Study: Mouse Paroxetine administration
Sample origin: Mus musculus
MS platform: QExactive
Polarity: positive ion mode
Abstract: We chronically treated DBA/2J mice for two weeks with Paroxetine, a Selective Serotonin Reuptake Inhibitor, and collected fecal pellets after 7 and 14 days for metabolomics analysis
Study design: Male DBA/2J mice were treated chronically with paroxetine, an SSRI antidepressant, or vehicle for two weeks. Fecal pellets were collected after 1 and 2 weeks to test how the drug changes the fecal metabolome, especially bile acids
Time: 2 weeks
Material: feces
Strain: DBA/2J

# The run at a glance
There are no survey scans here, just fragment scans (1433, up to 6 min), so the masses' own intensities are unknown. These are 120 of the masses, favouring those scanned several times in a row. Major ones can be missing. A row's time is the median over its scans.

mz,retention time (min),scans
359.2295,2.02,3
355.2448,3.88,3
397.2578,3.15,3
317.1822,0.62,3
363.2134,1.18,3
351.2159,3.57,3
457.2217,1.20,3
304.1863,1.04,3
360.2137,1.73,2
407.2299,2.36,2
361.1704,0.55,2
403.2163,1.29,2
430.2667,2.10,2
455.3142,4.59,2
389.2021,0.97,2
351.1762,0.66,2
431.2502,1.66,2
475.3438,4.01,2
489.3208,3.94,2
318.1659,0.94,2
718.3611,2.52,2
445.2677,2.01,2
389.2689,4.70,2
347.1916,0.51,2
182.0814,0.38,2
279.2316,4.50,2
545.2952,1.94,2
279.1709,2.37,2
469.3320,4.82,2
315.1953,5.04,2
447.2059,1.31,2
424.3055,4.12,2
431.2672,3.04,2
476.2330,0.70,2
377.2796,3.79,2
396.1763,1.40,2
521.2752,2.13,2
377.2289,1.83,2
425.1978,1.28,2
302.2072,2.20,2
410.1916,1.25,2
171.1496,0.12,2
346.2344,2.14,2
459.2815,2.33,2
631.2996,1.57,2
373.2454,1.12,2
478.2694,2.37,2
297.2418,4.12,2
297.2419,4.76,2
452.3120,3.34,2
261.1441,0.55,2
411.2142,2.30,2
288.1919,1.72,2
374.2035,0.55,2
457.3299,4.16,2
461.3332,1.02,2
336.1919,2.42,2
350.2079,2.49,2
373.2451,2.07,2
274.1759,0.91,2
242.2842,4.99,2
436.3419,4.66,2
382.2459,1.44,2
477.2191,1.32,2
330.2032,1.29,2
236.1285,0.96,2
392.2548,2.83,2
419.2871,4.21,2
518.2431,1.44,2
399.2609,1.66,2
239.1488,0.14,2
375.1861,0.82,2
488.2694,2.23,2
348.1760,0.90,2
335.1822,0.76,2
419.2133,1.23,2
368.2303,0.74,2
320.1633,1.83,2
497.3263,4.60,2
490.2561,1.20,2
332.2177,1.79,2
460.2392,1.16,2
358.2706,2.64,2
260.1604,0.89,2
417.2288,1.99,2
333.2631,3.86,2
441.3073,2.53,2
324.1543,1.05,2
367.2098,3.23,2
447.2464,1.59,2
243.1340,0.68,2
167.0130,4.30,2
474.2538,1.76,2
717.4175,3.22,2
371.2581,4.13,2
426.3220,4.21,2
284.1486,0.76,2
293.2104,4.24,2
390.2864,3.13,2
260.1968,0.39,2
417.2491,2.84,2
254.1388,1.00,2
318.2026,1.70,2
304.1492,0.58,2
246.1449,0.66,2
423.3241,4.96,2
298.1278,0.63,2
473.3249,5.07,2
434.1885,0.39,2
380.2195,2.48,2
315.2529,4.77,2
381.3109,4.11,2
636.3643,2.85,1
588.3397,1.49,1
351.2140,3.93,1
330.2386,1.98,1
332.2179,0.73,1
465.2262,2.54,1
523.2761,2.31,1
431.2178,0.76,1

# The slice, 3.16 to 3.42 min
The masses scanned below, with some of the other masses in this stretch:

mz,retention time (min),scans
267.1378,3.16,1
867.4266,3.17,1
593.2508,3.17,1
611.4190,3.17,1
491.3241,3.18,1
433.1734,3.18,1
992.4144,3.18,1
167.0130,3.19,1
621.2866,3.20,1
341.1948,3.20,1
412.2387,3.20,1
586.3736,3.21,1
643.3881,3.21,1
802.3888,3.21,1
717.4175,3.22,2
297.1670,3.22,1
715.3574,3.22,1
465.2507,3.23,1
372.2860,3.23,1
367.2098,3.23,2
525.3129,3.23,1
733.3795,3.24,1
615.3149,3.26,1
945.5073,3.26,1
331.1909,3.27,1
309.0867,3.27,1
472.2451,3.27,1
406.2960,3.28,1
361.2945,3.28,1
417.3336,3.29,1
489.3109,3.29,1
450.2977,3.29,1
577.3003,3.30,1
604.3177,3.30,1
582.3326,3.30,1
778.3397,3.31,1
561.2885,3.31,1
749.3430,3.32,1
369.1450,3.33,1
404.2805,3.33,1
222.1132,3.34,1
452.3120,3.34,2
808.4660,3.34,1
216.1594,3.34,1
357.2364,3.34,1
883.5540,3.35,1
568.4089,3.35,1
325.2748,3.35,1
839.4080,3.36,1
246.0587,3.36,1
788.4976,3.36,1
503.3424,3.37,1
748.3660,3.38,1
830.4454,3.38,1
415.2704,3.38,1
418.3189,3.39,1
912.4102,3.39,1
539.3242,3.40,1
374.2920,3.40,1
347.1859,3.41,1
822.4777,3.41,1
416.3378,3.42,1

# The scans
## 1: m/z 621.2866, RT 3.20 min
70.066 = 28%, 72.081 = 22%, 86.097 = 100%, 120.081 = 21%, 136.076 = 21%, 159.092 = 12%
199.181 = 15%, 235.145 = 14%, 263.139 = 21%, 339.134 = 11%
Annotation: Fragments with one fitting formula: 159.092 C10H11N2+, 86.097 C5H12N+, 72.081 C4H10N+, 70.066 C4H8N+.

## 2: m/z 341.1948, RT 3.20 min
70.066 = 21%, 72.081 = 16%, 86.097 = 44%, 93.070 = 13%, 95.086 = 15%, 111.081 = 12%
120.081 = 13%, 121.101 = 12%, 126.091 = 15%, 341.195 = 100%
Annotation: Fragments with one fitting formula: 95.086 C7H11+, 93.070 C7H9+, 86.097 C5H12N+, 72.081 C4H10N+, 70.066 C4H8N+.

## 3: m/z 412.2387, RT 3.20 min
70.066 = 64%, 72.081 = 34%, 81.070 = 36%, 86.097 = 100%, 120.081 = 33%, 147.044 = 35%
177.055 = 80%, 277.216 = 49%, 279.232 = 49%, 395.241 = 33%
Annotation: Fragments with one fitting formula: 86.097 C5H12N+, 81.070 C6H9+, 72.081 C4H10N+, 70.066 C4H8N+.

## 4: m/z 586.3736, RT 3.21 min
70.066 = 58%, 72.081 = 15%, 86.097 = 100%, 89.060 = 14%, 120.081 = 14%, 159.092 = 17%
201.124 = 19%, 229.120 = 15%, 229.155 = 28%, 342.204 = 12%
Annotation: Ion formula probably C34H52NO7+. The call may need more than this one scan. (p = 0.63)

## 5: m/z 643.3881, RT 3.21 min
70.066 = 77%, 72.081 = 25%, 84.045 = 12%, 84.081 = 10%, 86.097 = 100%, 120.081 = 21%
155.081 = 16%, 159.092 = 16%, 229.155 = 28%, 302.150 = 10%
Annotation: Fragments with one fitting formula: 86.097 C5H12N+, 84.081 C5H10N+, 84.045 C4H6NO+, 72.081 C4H10N+, 70.066 C4H8N+.

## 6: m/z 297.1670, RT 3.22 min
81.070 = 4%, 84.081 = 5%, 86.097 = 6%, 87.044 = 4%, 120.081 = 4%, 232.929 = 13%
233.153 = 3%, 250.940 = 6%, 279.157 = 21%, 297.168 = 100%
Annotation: Mass differences fit H2O to 279.157. Fragments with one fitting formula: 87.044 C4H7O2+, 86.097 C5H12N+, 84.081 C5H10N+, 81.070 C6H9+.

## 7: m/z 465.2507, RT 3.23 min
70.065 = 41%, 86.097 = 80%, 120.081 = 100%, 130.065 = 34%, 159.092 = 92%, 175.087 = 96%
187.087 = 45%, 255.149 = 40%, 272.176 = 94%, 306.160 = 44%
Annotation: Likely formula C26H32N4O4 ([M+H]+, ion C26H33N4O4+). (p = 0.96).
Possible structures for C26H32N4O4 [M+H]+ (probability): 0.23 CCC(C)C(NC(=O)C(N)Cc1c[nH]c2ccccc12)C(=O)NC(Cc1ccccc1)C(=O)O; 0.04 CCC(C)C(NC(=O)C(Cc1c[nH]c2ccccc12)NC(=O)C(N)Cc1ccccc1)C(=O)O; 0.73 none of these

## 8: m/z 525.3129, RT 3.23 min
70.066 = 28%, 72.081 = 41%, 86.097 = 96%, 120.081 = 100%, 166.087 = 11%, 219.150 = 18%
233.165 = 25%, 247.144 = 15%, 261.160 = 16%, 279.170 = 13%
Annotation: Fragments with one fitting formula: 86.097 C5H12N+, 72.081 C4H10N+, 70.066 C4H8N+.

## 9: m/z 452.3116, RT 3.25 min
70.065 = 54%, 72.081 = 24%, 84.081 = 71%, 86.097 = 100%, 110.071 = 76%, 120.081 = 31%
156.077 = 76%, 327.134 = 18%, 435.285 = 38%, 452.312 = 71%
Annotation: Likely formula C24H41N3O5 ([M+H]+, ion C24H42N3O5+). (p = 0.75).
Possible structures for C24H41N3O5 [M+H]+ (probability): 0.07 O=C(O)CCCCCCCCCCCCCCCCC(=O)NC(Cc1cnc[nH]1)C(=O)O (in silico); 0.05 O=C(CCCCCCCC1OC1CCCCCCCCO)NC(Cc1cnc[nH]1)C(=O)O (in silico); 0.88 none of these

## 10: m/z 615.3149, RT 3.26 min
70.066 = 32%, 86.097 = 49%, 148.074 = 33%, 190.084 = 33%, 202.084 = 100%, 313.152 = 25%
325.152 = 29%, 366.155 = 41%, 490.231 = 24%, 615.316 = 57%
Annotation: [M+Na]+ of C33H44N4O6; best candidate, uncertain: Urobilinogen, CCC1=C(C)C(Cc2[nH]c(Cc3[nH]c(CC4NC(=O)C(C)=C4CC)c(C)c3CCC(=O)O)c(CCC(=O)O)c2C)NC1=O. (p = 0.62). Likely class: Tetrapyrroles and derivatives.
Possible structures for C33H44N4O6 [M+Na]+ (probability): 0.62 Urobilinogen, CCC1=C(C)C(Cc2[nH]c(Cc3[nH]c(CC4NC(=O)C(C)=C4CC)c(C)c3CCC(=O)O)c(CCC(=O)O)c2C)NC1=O; 0.04 CCC1=C(C)C(Cc2[nH]c(Cc3[nH]c(CC4NC(=O)C(CC)=C4C)c(C)c3CCC(=O)O)c(CCC(=O)O)c2C)NC1=O; 0.34 none of these

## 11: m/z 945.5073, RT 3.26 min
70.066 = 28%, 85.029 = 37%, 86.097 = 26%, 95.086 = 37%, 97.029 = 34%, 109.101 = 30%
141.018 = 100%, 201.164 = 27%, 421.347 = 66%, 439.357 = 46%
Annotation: Fragments with one fitting formula: 109.101 C8H13+, 95.086 C7H11+, 86.097 C5H12N+, 85.029 C4H5O2+, 70.066 C4H8N+.

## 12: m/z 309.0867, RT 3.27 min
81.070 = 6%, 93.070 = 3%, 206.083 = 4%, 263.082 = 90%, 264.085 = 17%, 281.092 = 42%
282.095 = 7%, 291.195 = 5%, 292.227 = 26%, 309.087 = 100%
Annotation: [M+H]+ of C17H12N2O4, probably Flazin, O=C(O)c1cc2c([nH]c3ccccc32)c(-c2ccc(CO)o2)n1. (p = 0.77).
Possible structures for C17H12N2O4 [M+H]+ (probability): 0.77 Flazin, O=C(O)c1cc2c([nH]c3ccccc32)c(-c2ccc(CO)o2)n1; 0.23 none of these

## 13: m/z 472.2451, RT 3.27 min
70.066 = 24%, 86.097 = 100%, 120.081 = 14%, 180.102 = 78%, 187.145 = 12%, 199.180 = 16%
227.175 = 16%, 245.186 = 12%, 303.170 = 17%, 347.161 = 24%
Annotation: Tentative formulas, best first: C25H34N3O6+ 0.12. Fragments with one fitting formula: 86.097 C5H12N+, 70.066 C4H8N+.

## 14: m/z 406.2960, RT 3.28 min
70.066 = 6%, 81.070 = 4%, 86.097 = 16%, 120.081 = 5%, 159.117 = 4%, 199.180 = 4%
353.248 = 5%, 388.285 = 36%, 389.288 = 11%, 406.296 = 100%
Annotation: Ion formula C24H40NO4+; adduct and structure open. This scan alone may not settle the call. (p = 0.91).
Possible structures for C24H39NO4 [M+H]+ (probability): 0.11 CC(CCC(=O)O)C1CCC2C3C(=NO)CC4CC(O)CCC4(C)C3CCC12C; 0.08 CC(CCC(=O)O)C1CCC2C3NC(=O)CC4CC(O)CCC4(C)C3CCC12C; 0.05 CC(CCC(=O)O)C1CCC2C3CCC4CC(O)CCC4(C)C3CC(=O)NC12C; 0.05 CC(CCC(=O)O)C1CCC2C3C(N)C(=O)C4CC(O)CCC4(C)C3CCC12C (in silico); 0.03 CC(CCC(=O)O)C1CCC2C1(C)CCC1C3(C)CCC(O)CC3CC(=O)C12N; 0.68 none of these

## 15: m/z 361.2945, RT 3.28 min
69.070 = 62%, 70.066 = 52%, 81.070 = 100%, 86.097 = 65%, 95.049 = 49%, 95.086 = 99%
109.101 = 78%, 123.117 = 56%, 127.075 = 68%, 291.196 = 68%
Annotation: Fragments with one fitting formula: 109.101 C8H13+, 95.086 C7H11+, 86.097 C5H12N+, 81.070 C6H9+, 69.070 C5H9+.

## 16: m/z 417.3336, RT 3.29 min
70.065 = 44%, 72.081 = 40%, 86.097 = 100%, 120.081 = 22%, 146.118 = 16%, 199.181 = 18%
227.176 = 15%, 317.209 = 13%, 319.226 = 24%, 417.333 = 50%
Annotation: Tentative formulas, best first: C22H45N2O5+ 0.84. Top candidate: [M+H]+ of C22H44N2O5. Fragments with one fitting formula: 86.097 C5H12N+, 72.081 C4H10N+, 70.065 C4H8N+.

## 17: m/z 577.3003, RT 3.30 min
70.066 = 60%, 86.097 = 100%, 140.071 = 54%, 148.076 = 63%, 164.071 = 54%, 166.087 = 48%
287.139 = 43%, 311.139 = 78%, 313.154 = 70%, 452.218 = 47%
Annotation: Ion formula probably C32H41N4O6+. (p = 0.56)

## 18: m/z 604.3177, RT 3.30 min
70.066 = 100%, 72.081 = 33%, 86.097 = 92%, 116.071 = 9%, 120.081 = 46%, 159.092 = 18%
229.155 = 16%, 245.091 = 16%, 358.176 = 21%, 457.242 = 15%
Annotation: Fragments with one fitting formula: 116.071 C5H10NO2+, 86.097 C5H12N+, 72.081 C4H10N+, 70.066 C4H8N+.

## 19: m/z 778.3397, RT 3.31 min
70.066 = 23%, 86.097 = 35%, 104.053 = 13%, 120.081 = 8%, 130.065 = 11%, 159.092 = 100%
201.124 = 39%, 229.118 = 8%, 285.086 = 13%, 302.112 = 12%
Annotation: Fragments with one fitting formula: 159.092 C10H11N2+, 130.065 C9H8N+, 86.097 C5H12N+, 70.066 C4H8N+.

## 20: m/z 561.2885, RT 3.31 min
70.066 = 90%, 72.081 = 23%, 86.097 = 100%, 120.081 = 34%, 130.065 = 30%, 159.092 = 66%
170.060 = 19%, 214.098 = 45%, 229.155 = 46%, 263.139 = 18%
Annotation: Fragments with one fitting formula: 159.092 C10H11N2+, 130.065 C9H8N+, 86.097 C5H12N+, 72.081 C4H10N+, 70.066 C4H8N+.

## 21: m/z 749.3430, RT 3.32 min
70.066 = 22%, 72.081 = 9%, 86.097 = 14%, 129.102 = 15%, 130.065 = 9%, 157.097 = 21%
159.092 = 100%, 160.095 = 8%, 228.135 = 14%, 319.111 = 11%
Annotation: Tentatively CSCCC(NC(=O)C(Cc1c[nH]c2ccccc12)NC(=O)C(Cc1c[nH]c2ccccc12)NC(=O)C(C)NC(=O)C(NC(=O)CN)C(C)C)C(=O)O or a related isomer (C37H48N8O7S, [M+H]+). (p = 0.52).
Possible structures for C37H48N8O7S [M+H]+ (probability): 0.25 CSCCC(NC(=O)C(Cc1c[nH]c2ccccc12)NC(=O)C(Cc1c[nH]c2ccccc12)NC(=O)C(C)NC(=O)C(NC(=O)CN)C(C)C)C(=O)O; 0.75 none of these

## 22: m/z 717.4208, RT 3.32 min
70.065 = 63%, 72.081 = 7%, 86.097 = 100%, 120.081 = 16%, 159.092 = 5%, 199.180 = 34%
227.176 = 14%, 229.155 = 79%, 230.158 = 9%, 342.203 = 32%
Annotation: Likely formula C36H56N6O9 ([M+H]+, ion C36H57N6O9+). (p = 0.80)

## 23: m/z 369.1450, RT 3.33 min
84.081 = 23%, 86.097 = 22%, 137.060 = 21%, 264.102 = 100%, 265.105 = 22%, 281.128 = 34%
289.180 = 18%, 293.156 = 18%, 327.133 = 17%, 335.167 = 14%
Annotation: Likely formula C20H20N2O5 ([M+H]+, ion C20H21N2O5+). (p = 0.71).
Possible structures for C20H20N2O5 [M+H]+ (probability): 0.15 CC(=O)NC(CCCCN1C(=O)c2cccc3cccc(c23)C1=O)C(=O)O (in silico); 0.85 none of these

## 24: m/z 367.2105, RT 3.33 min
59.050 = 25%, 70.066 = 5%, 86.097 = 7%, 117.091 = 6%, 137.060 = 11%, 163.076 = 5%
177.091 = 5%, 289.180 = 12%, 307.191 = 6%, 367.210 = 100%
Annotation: Mass differences fit C2H4O2 to 307.191. Fragments with one fitting formula: 86.097 C5H12N+, 70.066 C4H8N+, 59.050 C3H7O+.

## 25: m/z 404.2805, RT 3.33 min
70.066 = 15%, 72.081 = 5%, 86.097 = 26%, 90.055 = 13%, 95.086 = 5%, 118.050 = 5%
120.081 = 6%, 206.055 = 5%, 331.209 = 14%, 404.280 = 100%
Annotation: Fragments with one fitting formula: 95.086 C7H11+, 90.055 C3H8NO2+, 86.097 C5H12N+, 72.081 C4H10N+, 70.066 C4H8N+.

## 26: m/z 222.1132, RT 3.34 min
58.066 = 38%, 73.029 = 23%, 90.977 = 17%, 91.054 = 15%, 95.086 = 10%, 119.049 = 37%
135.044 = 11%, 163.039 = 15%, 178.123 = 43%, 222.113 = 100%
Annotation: Ion formula probably C12H16NO3+. (p = 0.61)

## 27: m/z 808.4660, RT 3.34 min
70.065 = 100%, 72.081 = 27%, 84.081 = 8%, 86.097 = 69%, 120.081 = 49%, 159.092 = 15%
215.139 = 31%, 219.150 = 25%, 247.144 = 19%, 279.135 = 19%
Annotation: Ion formula probably C42H62N7O9+. (p = 0.59)

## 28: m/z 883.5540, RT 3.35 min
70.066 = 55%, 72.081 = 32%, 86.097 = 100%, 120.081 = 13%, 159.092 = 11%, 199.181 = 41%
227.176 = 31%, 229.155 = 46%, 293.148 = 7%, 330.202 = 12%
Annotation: Fragments with one fitting formula: 159.092 C10H11N2+, 86.097 C5H12N+, 72.081 C4H10N+, 70.066 C4H8N+.

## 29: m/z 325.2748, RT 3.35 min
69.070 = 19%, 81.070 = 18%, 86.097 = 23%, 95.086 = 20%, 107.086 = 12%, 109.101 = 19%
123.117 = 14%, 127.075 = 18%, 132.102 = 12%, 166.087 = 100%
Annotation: Fragments with one fitting formula: 109.101 C8H13+, 95.086 C7H11+, 86.097 C5H12N+, 81.070 C6H9+, 69.070 C5H9+.

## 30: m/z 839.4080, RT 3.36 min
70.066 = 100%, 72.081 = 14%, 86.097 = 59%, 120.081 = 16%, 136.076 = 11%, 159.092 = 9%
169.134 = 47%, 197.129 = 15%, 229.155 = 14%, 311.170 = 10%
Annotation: Fragments with one fitting formula: 159.092 C10H11N2+, 86.097 C5H12N+, 72.081 C4H10N+, 70.066 C4H8N+.

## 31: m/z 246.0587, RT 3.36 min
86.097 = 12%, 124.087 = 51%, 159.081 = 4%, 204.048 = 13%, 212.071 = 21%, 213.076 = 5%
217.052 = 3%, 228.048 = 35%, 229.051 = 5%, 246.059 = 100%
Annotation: Likely formula C13H11NO2S ([M+H]+, ion C13H12NO2S+).

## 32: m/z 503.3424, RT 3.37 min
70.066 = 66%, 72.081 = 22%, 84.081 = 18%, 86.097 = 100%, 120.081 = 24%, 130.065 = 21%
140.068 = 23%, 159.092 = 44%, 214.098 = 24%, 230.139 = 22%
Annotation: Fragments with one fitting formula: 159.092 C10H11N2+, 130.065 C9H8N+, 86.097 C5H12N+, 72.081 C4H10N+, 70.066 C4H8N+.

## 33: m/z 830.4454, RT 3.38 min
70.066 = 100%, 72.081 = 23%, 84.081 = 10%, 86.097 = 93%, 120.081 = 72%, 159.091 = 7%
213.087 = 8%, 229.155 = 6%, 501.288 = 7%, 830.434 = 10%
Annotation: Ion formula probably C44H60N7O9+. (p = 0.76)

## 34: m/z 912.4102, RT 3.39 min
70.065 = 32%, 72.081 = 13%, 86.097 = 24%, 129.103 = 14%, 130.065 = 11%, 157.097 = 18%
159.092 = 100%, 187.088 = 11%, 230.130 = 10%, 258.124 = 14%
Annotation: Fragments with one fitting formula: 159.092 C10H11N2+, 130.065 C9H8N+, 86.097 C5H12N+, 72.081 C4H10N+, 70.065 C4H8N+.

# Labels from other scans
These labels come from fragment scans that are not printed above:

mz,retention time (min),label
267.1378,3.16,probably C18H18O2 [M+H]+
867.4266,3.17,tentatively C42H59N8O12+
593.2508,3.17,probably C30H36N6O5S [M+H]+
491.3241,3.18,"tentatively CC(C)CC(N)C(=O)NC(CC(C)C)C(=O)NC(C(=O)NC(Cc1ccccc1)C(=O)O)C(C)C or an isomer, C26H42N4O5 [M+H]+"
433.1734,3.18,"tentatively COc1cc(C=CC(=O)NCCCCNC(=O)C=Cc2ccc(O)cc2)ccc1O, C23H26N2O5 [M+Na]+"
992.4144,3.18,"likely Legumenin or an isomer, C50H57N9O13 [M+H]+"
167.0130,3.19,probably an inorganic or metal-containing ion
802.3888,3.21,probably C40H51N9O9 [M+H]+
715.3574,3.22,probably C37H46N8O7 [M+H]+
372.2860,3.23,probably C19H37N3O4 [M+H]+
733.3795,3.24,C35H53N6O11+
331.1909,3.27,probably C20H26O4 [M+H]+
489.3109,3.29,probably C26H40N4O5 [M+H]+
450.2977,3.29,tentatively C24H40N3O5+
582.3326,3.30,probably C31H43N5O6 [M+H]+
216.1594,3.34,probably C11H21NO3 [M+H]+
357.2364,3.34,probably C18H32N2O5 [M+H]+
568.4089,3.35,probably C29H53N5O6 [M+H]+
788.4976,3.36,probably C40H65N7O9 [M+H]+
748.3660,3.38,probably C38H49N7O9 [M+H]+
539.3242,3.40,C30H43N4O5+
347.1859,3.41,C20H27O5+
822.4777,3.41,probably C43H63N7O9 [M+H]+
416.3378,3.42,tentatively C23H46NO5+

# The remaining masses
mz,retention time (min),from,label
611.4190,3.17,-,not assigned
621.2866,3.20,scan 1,not assigned
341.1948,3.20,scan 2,not assigned
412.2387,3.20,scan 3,not assigned
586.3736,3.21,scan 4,tentatively C34H52NO7+
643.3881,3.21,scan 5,not assigned
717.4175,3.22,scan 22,probably C36H56N6O9 [M+H]+
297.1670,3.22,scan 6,not assigned
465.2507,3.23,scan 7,probably C26H32N4O4 [M+H]+
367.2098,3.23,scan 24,not assigned
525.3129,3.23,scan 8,not assigned
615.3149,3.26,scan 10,"tentatively Urobilinogen, C33H44N4O6 [M+Na]+"
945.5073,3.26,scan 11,not assigned
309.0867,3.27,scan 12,"likely Flazin, C17H12N2O4 [M+H]+"
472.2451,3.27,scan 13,not assigned
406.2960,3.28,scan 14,probably C24H40NO4+
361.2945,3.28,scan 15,not assigned
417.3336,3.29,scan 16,not assigned
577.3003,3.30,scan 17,tentatively C32H41N4O6+
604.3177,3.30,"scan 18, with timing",probably [M+Na]+ of the molecule that gives 582.3326 (C31H43N5O6)
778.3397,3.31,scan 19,not assigned
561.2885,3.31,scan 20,not assigned
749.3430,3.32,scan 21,"tentatively CSCCC(NC(=O)C(Cc1c[nH]c2ccccc12)NC(=O)C(Cc1c[nH]c2ccccc12)NC(=O)C(C)NC(=O)C(NC(=O)CN)C(C)C)C(=O)O or an isomer, C37H48N8O7S [M+H]+"
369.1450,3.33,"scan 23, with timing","probably C20H20N2O5 [M+H]+, though it may just be [M+K]+ of the molecule that gives 331.1909 (C20H26O4)"
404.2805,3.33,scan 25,not assigned
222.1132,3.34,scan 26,tentatively C12H16NO3+
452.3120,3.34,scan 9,probably C24H41N3O5 [M+H]+
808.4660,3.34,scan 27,tentatively C42H62N7O9+
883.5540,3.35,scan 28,not assigned
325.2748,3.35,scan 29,not assigned
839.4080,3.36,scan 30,not assigned
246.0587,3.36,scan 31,probably C13H11NO2S [M+H]+
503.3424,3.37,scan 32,not assigned
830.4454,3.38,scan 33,tentatively C44H60N7O9+
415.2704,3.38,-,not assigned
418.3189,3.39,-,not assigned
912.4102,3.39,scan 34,not assigned
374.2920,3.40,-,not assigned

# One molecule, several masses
- At 3.30 min, 2 masses probably come from one molecule, C31H43N5O6: 582.3326 [M+H]+ and 604.3177 [M+Na]+.